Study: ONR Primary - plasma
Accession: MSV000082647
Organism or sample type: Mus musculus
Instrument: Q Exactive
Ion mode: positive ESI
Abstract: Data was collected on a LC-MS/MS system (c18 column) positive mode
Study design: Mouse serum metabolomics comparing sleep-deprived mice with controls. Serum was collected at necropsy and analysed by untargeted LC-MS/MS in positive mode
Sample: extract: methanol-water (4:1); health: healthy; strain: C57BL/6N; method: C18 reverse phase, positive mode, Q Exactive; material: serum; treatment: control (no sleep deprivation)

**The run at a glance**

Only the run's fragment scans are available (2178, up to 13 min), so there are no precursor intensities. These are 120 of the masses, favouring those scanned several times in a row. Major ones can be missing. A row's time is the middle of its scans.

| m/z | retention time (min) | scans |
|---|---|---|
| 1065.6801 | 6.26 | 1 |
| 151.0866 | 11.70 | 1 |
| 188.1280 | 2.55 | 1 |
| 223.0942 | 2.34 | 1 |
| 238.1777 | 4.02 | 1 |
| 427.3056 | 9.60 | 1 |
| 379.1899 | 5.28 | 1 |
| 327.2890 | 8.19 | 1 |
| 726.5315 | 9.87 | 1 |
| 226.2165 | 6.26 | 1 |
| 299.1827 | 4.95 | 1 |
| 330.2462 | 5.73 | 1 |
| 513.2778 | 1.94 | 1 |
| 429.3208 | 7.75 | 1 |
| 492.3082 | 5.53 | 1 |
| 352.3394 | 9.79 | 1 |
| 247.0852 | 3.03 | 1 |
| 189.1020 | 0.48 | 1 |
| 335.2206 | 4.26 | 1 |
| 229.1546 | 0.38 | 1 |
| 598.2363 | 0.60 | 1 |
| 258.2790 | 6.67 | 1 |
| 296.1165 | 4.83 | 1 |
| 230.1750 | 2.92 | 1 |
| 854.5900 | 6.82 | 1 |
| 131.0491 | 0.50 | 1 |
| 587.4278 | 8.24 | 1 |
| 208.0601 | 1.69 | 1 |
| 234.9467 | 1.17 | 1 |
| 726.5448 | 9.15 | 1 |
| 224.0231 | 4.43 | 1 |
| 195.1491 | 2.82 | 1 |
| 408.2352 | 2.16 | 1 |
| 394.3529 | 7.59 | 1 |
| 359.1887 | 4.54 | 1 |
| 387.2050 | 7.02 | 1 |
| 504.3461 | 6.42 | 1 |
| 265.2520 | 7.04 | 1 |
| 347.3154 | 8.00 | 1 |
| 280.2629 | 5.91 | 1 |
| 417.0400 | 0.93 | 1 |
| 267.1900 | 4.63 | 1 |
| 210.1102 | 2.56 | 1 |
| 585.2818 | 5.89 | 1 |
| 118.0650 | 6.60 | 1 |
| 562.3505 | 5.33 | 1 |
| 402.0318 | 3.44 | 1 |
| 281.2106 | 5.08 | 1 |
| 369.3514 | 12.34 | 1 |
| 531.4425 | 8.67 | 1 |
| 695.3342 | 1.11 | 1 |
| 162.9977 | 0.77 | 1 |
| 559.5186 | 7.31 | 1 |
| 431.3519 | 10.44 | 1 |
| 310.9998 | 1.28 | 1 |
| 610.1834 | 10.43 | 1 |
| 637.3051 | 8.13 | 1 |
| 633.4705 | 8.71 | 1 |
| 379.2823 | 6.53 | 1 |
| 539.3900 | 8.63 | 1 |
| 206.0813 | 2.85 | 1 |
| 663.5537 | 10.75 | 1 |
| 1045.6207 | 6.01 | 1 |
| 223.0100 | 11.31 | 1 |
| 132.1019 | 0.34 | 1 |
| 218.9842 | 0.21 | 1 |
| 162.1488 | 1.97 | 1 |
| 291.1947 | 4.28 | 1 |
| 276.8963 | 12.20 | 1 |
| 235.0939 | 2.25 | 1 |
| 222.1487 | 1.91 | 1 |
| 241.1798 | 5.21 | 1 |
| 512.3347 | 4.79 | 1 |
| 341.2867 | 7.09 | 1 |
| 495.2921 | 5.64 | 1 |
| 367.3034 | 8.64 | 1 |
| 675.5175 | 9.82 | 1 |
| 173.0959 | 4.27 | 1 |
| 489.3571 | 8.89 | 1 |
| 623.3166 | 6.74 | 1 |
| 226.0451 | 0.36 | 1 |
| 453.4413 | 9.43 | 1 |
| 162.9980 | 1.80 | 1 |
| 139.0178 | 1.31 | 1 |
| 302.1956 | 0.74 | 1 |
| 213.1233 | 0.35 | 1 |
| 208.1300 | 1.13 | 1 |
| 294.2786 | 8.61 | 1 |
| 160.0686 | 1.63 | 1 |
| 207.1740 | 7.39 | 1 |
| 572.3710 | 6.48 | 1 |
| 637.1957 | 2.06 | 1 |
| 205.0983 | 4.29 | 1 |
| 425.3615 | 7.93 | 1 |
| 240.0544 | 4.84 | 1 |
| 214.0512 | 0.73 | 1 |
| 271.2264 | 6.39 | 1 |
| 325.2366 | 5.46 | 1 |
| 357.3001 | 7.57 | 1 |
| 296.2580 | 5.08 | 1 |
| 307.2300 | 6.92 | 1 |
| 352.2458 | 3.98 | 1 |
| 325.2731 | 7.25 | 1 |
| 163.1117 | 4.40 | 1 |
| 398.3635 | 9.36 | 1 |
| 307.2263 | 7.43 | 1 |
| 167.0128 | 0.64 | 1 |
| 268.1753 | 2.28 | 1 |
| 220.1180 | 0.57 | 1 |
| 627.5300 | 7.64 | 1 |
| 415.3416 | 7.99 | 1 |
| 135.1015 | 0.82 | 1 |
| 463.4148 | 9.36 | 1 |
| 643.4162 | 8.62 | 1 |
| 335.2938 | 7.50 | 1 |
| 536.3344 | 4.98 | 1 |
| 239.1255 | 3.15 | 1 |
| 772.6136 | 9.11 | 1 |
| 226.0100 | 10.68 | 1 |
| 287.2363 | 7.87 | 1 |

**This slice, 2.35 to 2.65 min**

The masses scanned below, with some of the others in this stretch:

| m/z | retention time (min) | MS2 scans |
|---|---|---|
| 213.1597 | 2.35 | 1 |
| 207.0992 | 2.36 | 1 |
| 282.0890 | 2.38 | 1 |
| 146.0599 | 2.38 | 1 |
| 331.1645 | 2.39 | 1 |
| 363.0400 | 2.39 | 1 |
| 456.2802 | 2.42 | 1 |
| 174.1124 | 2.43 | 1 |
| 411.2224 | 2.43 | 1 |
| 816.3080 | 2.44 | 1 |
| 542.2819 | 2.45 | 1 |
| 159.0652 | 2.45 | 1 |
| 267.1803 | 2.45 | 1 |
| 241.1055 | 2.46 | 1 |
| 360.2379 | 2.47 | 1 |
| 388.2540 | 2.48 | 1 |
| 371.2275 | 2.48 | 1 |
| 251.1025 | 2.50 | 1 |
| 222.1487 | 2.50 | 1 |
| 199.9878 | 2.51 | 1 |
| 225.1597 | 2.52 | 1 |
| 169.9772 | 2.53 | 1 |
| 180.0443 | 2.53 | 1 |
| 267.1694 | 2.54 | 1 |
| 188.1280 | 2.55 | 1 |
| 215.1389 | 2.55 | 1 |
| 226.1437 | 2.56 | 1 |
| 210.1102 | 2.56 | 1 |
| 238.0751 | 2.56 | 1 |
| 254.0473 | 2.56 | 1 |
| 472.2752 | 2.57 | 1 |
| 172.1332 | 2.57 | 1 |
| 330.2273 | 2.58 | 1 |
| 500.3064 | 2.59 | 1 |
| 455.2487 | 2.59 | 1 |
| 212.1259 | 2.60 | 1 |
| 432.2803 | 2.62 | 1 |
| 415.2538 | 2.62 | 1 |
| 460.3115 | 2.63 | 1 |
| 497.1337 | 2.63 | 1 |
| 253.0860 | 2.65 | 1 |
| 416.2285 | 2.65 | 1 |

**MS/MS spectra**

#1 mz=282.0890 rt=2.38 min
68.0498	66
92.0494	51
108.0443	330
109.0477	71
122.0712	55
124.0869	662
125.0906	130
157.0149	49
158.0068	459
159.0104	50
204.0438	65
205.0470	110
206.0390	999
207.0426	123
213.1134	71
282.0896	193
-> Fragments with one fitting formula: 124.0869 C6H10N3+, 122.0712 C6H8N3+, 108.0443 C6H6NO+, 92.0494 C6H6N+, 68.0498 C4H6N+.

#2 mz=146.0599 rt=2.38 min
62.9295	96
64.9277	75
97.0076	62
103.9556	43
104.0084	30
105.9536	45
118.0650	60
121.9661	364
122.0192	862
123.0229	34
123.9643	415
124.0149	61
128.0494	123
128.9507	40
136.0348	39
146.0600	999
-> Ion formula probably C9H8NO+. Some main peaks are unassigned, so the spectrum may be mixed.

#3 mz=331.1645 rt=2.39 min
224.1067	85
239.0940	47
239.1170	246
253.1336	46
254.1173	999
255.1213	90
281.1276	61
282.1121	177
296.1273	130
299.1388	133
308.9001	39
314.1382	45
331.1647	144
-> C18H23N2O4+; most likely C18H22N2O4 as [M+H]+. No structure assigned.
Assigned peaks: 224.1067 C15H14NO+ (C3H9NO3 lost) | 239.1170 C15H15N2O+ (C3H8O3 lost) | 253.1336 C16H17N2O+ (C2H6O3 lost) | 254.1173 C16H16NO2+ (C2H7NO2 lost) | 281.1276 C17H17N2O2+ | 282.1121 C17H16NO3+ | 296.1273 C18H18NO3+ (H2O + NH3 lost) | 299.1388 C17H19N2O3+ (CH4O lost) | 314.1382 C18H20NO4+ (NH3 lost) | 331.1647 C18H23N2O4+ (precursor)

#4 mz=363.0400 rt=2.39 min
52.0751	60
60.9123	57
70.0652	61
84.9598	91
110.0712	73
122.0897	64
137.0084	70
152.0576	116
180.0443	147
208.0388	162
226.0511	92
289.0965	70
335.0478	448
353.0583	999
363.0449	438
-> Fragments with one fitting formula: 110.0712 C5H8N3+, 70.0652 C4H8N+.

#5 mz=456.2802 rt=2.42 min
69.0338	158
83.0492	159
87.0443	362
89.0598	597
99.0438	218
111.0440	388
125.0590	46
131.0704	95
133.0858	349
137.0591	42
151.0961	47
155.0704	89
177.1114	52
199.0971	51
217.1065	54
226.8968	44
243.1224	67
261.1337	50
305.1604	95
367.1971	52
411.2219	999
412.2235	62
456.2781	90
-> Formula candidates: C20H42NO10+, score 0.71. Under C20H42NO10+: peaks explained: 411.2219 C18H35O10+, 367.1971 C16H31O9+, 243.1224 C12H19O5+, 217.1065 C10H17O5+, 199.0971 C10H15O4+, 177.1114 C8H17O4+, 155.0704 C8H11O3+, 151.0961 C6H15O4+, 137.0591 C8H9O2+, 133.0858 C6H13O3+, 131.0704 C6H11O3+, 125.0590 C7H9O2+, 111.0440 C6H7O2+, 99.0438 C5H7O2+, 89.0598 C4H9O2+, 87.0443 C4H7O2+, 83.0492 C5H7O+, 69.0338 C4H5O+. Losses from the precursor: C2H7N to 411.2219.

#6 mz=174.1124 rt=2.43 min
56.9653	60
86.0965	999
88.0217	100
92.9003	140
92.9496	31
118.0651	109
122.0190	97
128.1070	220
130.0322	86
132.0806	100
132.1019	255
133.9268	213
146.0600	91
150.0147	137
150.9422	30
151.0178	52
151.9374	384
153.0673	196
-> C8H16NO3+; most likely C8H15NO3 as [M+H]+. No structure assigned.
Ranked candidates for C8H15NO3 [M+H]+: 0.36 N-acetyl-l-leucine, CC(=O)NC(CC(C)C)C(=O)O | 0.20 N-Acetyl-allo-isoleucine, CCC(C)C(NC(C)=O)C(=O)O | 0.07 N-acetyl-d-norleucine, CCCCC(NC(C)=O)C(=O)O | 0.37 other
Assigned peaks: 86.0965 C5H12N+ (C3H4O3 lost) | 128.1070 C7H14NO+ (CH2O2 lost) | 132.1019 C6H14NO2+ (C2H2O lost)

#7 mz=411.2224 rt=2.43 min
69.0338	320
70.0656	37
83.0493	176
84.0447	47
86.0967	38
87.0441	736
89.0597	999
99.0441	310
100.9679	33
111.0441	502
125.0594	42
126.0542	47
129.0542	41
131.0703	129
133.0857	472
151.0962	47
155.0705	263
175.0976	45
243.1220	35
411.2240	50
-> C18H35O10+; most likely C18H34O10 as [M+H]+. No structure assigned.
Ranked candidates for C18H34O10 [M+H]+: 0.10 OCCOCCOCCOC1COC2C(OCCOCCOCCO)COC12 (in silico) | 0.90 other
Assigned peaks: 69.0338 C4H5O+ | 83.0493 C5H7O+ | 87.0441 C4H7O2+ | 89.0597 C4H9O2+ | 99.0441 C5H7O2+ | 111.0441 C6H7O2+ | 125.0594 C7H9O2+ | 129.0542 C6H9O3+ | 131.0703 C6H11O3+ | 133.0857 C6H13O3+ | 151.0962 C6H15O4+ | 155.0705 C8H11O3+ | 411.2240 C18H35O10+ (precursor)

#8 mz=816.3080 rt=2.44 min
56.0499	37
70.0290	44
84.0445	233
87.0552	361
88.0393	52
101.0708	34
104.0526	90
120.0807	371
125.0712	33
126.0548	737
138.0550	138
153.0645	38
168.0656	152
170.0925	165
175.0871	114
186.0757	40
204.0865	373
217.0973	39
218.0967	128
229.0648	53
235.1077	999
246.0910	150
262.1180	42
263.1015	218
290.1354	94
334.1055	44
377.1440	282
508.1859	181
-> Fragments with one fitting formula: 170.0925 C7H12N3O2+, 168.0656 C8H10NO3+, 138.0550 C7H8NO2+, 126.0548 C6H8NO2+, 120.0807 C8H10N+, 88.0393 C3H6NO2+, 87.0552 C3H7N2O+, 84.0445 C4H6NO+. Commonly read as 120.0807 (phenylalanine immonium), 84.0445 (glutamate or glutamine fragment), though other structures fit.

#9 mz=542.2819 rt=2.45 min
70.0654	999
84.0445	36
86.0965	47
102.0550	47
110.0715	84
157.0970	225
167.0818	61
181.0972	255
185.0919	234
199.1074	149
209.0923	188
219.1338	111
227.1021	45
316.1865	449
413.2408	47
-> C24H40N5O9+; most likely C24H39N5O9 as [M+H]+. No structure assigned. Class: Polypeptides.
Assigned peaks: 70.0654 C4H8N+ | 86.0965 C5H12N+ | 102.0550 C4H8NO2+ | 110.0715 C5H8N3+ | 157.0970 C7H13N2O2+ | 167.0818 C8H11N2O2+ | 181.0972 C9H13N2O2+ | 185.0919 C8H13N2O3+ | 199.1074 C9H15N2O3+ | 209.0923 C10H13N2O3+ | 219.1338 C9H19N2O4+ | 227.1021 C10H15N2O4+ | 316.1865 C14H26N3O5+

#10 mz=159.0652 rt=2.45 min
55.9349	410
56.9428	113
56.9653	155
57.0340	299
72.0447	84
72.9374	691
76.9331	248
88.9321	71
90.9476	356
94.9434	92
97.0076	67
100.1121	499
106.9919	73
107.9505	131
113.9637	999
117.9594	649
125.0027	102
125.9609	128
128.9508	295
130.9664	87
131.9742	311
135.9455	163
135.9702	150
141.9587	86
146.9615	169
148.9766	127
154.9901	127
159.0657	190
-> Ion formula probably C7H11O4+. The call may need more than this one scan. Some main peaks are unassigned, so the spectrum may be mixed.

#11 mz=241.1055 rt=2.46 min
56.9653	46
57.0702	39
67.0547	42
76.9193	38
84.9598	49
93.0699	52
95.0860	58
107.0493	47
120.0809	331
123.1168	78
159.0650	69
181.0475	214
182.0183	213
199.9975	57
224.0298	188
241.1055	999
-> Fragments with one fitting formula: 123.1168 C9H15+, 120.0809 C8H10N+, 107.0493 C7H7O+, 95.0860 C7H11+, 93.0699 C7H9+, 67.0547 C5H7+, 57.0702 C4H9+. Commonly read as 120.0809 (phenylalanine immonium), though other structures fit.

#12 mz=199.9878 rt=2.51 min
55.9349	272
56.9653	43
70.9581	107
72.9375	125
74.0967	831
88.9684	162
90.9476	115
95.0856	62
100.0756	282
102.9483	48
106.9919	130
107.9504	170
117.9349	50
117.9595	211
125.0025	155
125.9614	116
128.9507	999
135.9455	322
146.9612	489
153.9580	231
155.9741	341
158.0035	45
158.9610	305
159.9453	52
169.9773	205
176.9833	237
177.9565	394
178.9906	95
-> Likely inorganic or metal-containing ion.

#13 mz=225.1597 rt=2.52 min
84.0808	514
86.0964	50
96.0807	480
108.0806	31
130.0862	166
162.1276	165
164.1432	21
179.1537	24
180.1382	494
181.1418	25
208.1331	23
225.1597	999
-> [M+H]+ of C12H20N2O2; best candidate, uncertain: 2-amino-6-(2,5-dimethylpyrrol-1-yl)hexanoic acid, Cc1ccc(C)n1CCCCC(N)C(=O)O. Class: Carboxylic acids and derivatives.
Ranked candidates for C12H20N2O2 [M+H]+: 0.69 2-amino-6-(2,5-dimethylpyrrol-1-yl)hexanoic acid, Cc1ccc(C)n1CCCCC(N)C(=O)O | 0.31 other
Assigned peaks: 84.0808 C5H10N+ (C7H11NO2 lost) | 86.0964 C5H12N+ (C7H9NO2 lost) | 96.0807 C6H10N+ (C6H11NO2 lost) | 108.0806 C7H10N+ (C5H11NO2 lost) | 130.0862 C6H12NO2+ (C6H9N lost) | 162.1276 C11H16N+ (CH5NO2 lost) | 164.1432 C11H18N+ (CH3NO2 lost) | 179.1537 C11H19N2+ (CH2O2 lost) | 180.1382 C11H18NO+ (CH3NO lost) | 208.1331 C12H18NO2+ (NH3 lost) | 225.1597 C12H21N2O2+ (precursor)

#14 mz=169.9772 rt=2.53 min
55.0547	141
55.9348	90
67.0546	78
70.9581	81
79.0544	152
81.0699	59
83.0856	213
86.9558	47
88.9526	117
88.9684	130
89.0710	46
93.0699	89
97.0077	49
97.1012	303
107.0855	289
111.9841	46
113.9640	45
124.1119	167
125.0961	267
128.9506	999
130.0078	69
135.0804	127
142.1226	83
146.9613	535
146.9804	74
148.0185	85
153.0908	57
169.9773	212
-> Probably not a sample metabolite as such: iron adduct ion, FeC4H6N2O2+. This scan alone may not settle the call.

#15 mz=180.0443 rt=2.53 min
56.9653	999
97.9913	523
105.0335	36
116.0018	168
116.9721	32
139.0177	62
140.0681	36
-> Probably not a sample metabolite as such: calcium adduct ion, CaC6H10N3O+.

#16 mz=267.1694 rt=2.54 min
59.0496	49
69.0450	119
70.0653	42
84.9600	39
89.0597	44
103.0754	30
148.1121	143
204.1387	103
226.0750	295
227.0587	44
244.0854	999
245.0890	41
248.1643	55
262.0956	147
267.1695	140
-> Ion formula probably C14H23N2O3+. This scan alone may not settle the call. Some main peaks are unassigned, so the spectrum may be mixed.

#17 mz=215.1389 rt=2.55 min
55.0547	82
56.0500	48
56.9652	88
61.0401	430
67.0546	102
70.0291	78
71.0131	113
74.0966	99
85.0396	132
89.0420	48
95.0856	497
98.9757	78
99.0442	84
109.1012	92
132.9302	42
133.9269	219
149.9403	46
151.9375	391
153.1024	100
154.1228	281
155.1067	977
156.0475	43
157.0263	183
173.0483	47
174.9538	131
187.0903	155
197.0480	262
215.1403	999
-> [M+H]+ of C10H18N2O3; best candidate, uncertain: Dethiobiotin, CC1NC(=O)NC1CCCCCC(=O)O. This scan alone may not settle the call.
Ranked candidates for C10H18N2O3 [M+H]+: 0.55 Dethiobiotin, CC1NC(=O)NC1CCCCCC(=O)O | 0.45 other
Assigned peaks: 55.0547 C4H7+ (C6H12N2O3 lost) | 56.0500 C3H6N+ (C7H13NO3 lost) | 67.0546 C5H7+ (C5H12N2O3 lost) | 70.0291 C3H4NO+ (C7H15NO2 lost) | 71.0131 C3H3O2+ (C7H16N2O lost) | 74.0966 C4H12N+ (C6H7NO3 lost) | 85.0396 C3H5N2O+ (C7H14O2 lost) | 95.0856 C7H11+ (C3H8N2O3 lost) | 99.0442 C5H7O2+ (C5H12N2O lost) | 109.1012 C8H13+ (C2H6N2O3 lost) | 153.1024 C8H13N2O+ (C2H6O2 lost) | 154.1228 C9H16NO+ (CH3NO2 lost) | 155.1067 C9H15O2+ (CH4N2O lost) | 215.1403 C10H19N2O3+ (precursor)

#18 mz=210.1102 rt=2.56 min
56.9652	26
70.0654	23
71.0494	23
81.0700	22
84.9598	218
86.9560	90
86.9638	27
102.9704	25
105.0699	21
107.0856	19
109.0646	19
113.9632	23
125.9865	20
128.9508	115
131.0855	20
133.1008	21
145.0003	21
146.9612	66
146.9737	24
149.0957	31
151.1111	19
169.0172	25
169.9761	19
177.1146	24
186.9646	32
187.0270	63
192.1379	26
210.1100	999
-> Likely inorganic or metal-containing ion. This scan alone may not settle the call.

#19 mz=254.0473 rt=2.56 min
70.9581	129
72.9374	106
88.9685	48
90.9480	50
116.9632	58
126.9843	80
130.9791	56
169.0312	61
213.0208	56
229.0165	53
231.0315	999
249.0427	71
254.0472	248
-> Probably not a sample metabolite as such: iron adduct ion, FeC10H16NO3+.

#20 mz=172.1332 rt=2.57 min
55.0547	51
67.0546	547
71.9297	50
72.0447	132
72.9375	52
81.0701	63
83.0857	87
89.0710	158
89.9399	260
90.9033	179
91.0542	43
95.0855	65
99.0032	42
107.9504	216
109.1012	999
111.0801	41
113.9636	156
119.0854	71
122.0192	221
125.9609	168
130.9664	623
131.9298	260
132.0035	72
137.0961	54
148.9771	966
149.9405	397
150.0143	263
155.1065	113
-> C9H18NO2+; most likely C9H14O2 as [M+NH4]+. No structure assigned. Some main peaks are unassigned, so the spectrum may be mixed.

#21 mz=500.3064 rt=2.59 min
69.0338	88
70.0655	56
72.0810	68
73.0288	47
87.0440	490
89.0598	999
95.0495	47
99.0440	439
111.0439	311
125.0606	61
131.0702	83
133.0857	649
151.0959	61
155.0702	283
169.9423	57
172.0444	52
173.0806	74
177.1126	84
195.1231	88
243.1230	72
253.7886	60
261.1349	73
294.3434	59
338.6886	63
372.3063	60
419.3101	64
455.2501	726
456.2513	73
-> Ion formula probably C22H46NO11+.
Ranked candidates for C22H42O11 [M+NH4]+: 0.12 CCOCCOCCOCCOC1COC2C(OCCOCCOCCOCCO)COC12 (in silico) | 0.88 other
Assigned peaks: 69.0338 C4H5O+ | 73.0288 C3H5O2+ | 87.0440 C4H7O2+ | 89.0598 C4H9O2+ | 95.0495 C6H7O+ | 99.0440 C5H7O2+ | 111.0439 C6H7O2+ | 125.0606 C7H9O2+ | 131.0702 C6H11O3+ | 133.0857 C6H13O3+ | 151.0959 C6H15O4+ | 155.0702 C8H11O3+ | 172.0444 C3H10NO7+ | 173.0806 C8H13O4+ | 177.1126 C8H17O4+ | 195.1231 C8H19O5+ | 243.1230 C12H19O5+ | 455.2501 C20H39O11+ (C2H7N lost)

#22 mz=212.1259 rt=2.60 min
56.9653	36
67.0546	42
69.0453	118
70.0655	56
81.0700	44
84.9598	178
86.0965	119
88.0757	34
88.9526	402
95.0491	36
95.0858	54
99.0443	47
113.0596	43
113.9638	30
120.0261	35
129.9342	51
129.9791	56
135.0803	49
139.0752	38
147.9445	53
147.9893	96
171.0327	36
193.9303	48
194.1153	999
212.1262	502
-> Losses from the precursor: H2O to 194.1153. Fragments with one fitting formula: 86.0965 C5H12N+, 70.0655 C4H8N+.

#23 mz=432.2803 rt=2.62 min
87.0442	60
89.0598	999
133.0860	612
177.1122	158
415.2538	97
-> [M+NH4]+ of C18H38O10, probably Nonaethylene glycol, OCCOCCOCCOCCOCCOCCOCCOCCOCCO. Class: Organooxygen compounds.
Ranked candidates for C18H38O10 [M+NH4]+: 0.88 Nonaethylene glycol, OCCOCCOCCOCCOCCOCCOCCOCCOCCO | 0.12 other
Assigned peaks: 87.0442 C4H7O2+ | 89.0598 C4H9O2+ (piece *CCOCCO) | 133.0860 C6H13O3+ (piece *CCOCCOCCO) | 177.1122 C8H17O4+ (piece *CCOCCOCCOCCO) | 415.2538 C18H39O10+ (NH3 lost)

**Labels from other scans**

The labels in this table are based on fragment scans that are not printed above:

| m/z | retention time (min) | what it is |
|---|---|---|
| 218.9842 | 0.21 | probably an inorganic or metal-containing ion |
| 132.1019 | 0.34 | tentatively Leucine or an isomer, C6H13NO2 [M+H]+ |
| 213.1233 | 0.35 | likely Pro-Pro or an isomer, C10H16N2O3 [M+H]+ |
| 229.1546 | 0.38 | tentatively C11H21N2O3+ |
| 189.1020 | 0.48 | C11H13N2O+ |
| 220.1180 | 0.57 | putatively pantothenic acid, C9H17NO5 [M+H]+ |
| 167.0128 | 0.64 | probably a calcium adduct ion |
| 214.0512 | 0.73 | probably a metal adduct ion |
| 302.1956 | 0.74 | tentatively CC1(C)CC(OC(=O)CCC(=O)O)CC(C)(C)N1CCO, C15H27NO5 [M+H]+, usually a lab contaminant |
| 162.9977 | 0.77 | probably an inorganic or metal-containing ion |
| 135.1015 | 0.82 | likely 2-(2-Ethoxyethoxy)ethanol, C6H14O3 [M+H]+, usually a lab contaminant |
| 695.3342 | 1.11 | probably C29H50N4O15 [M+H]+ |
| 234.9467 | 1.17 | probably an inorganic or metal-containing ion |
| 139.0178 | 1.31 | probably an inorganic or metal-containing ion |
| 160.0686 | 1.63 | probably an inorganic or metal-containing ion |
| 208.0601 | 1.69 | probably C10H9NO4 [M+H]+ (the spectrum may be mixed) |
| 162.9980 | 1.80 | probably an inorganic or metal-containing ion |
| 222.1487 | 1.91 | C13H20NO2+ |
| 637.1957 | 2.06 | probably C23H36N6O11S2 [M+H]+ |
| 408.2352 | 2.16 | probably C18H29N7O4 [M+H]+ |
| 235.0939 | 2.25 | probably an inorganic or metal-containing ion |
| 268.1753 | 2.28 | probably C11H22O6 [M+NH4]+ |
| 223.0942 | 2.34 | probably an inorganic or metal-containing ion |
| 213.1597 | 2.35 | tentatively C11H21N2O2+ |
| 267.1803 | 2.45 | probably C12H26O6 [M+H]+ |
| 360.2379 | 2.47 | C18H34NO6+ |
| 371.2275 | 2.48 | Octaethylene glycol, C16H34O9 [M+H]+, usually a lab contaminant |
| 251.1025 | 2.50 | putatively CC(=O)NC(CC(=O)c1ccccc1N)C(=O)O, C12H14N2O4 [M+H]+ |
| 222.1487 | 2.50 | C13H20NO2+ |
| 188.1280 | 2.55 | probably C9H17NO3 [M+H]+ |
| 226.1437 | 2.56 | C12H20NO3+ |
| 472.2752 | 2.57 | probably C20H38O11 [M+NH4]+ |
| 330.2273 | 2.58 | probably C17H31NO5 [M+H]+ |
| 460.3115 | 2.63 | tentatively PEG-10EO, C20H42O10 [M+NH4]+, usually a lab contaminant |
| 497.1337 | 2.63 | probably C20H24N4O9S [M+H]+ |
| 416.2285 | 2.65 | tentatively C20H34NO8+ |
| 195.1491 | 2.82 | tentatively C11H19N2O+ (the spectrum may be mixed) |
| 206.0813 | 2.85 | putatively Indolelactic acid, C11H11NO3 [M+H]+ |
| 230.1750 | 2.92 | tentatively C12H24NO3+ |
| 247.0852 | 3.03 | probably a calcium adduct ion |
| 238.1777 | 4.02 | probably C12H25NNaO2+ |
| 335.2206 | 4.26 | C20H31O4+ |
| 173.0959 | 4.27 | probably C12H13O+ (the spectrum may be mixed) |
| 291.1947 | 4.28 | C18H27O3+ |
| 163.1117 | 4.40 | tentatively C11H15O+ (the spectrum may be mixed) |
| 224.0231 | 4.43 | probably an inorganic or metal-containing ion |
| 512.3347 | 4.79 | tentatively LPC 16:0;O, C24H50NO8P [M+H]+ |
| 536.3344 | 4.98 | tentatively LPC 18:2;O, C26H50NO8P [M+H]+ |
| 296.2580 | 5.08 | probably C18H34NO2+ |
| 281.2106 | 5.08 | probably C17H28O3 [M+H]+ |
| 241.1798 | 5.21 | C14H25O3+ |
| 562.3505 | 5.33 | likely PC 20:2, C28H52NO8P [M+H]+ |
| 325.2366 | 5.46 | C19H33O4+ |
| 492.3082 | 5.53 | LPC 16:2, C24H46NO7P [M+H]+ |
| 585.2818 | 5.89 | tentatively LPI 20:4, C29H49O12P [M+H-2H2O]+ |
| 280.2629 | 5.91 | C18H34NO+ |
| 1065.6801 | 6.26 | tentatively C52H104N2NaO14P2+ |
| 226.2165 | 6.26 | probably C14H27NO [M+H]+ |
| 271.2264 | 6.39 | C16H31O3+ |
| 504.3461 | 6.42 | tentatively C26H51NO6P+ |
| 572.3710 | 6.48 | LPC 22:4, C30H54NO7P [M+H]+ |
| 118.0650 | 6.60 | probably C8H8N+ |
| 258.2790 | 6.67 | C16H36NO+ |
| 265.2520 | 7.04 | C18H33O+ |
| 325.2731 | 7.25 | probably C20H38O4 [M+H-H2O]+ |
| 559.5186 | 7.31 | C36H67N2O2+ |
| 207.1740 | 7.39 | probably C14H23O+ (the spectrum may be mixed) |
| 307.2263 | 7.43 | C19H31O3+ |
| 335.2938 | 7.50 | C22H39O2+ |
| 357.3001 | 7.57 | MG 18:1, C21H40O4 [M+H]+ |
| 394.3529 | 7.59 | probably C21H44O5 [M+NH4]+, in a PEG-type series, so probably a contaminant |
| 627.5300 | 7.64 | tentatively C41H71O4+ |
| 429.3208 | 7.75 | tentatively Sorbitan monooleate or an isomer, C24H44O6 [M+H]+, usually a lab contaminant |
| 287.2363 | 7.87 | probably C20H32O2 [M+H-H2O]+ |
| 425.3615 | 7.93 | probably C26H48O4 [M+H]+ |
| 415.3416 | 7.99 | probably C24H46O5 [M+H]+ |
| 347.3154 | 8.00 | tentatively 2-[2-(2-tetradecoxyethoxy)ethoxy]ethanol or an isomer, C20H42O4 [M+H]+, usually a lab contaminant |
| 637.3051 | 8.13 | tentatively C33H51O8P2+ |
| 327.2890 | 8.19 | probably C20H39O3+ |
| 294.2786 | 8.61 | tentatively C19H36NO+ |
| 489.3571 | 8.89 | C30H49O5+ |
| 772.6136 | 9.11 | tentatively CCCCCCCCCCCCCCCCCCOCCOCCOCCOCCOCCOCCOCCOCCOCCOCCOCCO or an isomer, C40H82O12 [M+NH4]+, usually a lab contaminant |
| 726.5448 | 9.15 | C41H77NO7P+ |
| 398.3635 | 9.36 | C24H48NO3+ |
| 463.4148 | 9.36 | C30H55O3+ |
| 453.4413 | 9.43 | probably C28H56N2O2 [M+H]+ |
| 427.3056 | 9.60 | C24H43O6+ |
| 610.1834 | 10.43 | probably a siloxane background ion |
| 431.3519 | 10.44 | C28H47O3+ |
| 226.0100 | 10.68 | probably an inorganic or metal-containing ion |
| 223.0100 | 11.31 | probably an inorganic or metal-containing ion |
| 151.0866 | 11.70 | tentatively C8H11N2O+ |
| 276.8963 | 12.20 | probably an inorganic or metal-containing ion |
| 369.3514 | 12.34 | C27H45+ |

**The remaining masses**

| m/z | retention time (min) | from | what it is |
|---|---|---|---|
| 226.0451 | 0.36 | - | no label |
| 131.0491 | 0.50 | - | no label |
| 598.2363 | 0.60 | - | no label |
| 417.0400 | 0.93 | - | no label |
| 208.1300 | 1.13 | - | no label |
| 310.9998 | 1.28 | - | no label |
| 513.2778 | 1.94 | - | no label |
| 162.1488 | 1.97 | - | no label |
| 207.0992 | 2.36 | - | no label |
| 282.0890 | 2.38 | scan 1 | no label |
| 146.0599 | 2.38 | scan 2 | tentatively C9H8NO+ (the spectrum may be mixed) |
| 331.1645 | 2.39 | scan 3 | probably C18H22N2O4 [M+H]+ |
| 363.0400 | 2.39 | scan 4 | no label |
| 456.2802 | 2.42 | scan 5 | no label |
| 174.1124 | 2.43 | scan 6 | probably C8H15NO3 [M+H]+ |
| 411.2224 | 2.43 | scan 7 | probably C18H34O10 [M+H]+ |
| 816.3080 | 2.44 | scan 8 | no label |
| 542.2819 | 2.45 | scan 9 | probably C24H39N5O9 [M+H]+ |
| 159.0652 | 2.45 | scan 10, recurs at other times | tentatively C7H11O4+ (the spectrum may be mixed) (perhaps background, or a peak's tail) |
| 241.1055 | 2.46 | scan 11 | no label |
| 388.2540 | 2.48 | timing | probably [M+NH4]+ of the molecule that gives 371.2275 (Octaethylene glycol), usually a lab contaminant |
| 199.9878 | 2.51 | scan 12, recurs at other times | probably an inorganic or metal-containing ion (perhaps background, or a peak's tail) |
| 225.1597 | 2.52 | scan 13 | tentatively 2-amino-6-(2,5-dimethylpyrrol-1-yl)hexanoic acid, C12H20N2O2 [M+H]+ |
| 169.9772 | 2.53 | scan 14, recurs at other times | probably an iron adduct ion (perhaps background, or a peak's tail) |
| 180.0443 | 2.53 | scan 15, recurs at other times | probably a calcium adduct ion (perhaps background, or a peak's tail) |
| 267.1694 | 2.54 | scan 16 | tentatively C14H23N2O3+ (the spectrum may be mixed) |
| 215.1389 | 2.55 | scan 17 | tentatively Dethiobiotin, C10H18N2O3 [M+H]+ |
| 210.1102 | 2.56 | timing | probably [M+Na]+ of the molecule that gives 188.1280 (C9H17NO3) |
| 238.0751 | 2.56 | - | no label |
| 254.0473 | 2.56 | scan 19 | probably an iron adduct ion |
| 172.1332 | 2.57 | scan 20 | probably C9H14O2 [M+NH4]+ (the spectrum may be mixed) |
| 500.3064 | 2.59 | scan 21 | tentatively C22H46NO11+ |
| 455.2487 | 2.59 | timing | probably [M+H]+ of the molecule that gives 472.2752 (C20H38O11) |
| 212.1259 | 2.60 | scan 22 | no label |
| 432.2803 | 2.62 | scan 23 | likely Nonaethylene glycol, C18H38O10 [M+NH4]+, usually a lab contaminant |
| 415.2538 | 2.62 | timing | probably [M+H]+ of the molecule that gives 432.2803 (likely Nonaethylene glycol), usually a lab contaminant |
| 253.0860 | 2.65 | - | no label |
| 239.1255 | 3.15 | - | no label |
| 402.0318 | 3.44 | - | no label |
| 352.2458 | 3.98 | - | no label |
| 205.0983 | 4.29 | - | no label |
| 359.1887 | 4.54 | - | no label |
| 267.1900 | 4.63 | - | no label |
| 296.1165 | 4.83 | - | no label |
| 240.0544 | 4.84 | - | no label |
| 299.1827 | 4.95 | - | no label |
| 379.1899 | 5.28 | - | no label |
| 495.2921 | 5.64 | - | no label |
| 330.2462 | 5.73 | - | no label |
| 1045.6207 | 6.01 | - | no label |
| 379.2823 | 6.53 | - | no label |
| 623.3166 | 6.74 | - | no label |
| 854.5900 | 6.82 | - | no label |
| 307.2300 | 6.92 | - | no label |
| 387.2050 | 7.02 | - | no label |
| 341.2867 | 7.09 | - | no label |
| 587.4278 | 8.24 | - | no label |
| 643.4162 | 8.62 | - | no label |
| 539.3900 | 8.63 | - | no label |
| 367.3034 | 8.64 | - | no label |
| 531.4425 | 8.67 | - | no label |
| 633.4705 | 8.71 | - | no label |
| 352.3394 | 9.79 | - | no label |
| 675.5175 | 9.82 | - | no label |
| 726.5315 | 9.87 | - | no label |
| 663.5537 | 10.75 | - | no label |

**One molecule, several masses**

- At 2.48 min, 2 masses probably come from one molecule, Octaethylene glycol (C16H34O9), usually a lab contaminant: 371.2275 [M+H]+ and 388.2540 [M+NH4]+.
- At 2.55 min, 2 masses probably come from one molecule, C9H17NO3: 188.1280 [M+H]+ and 210.1102 [M+Na]+.
- At 2.57 min, 2 masses probably come from one molecule, C20H38O11: 472.2752 [M+NH4]+ and 455.2487 [M+H]+.
- At 2.62 min, 2 masses probably come from one molecule, likely Nonaethylene glycol (C18H38O10), usually a lab contaminant: 432.2803 [M+NH4]+ and 415.2538 [M+H]+.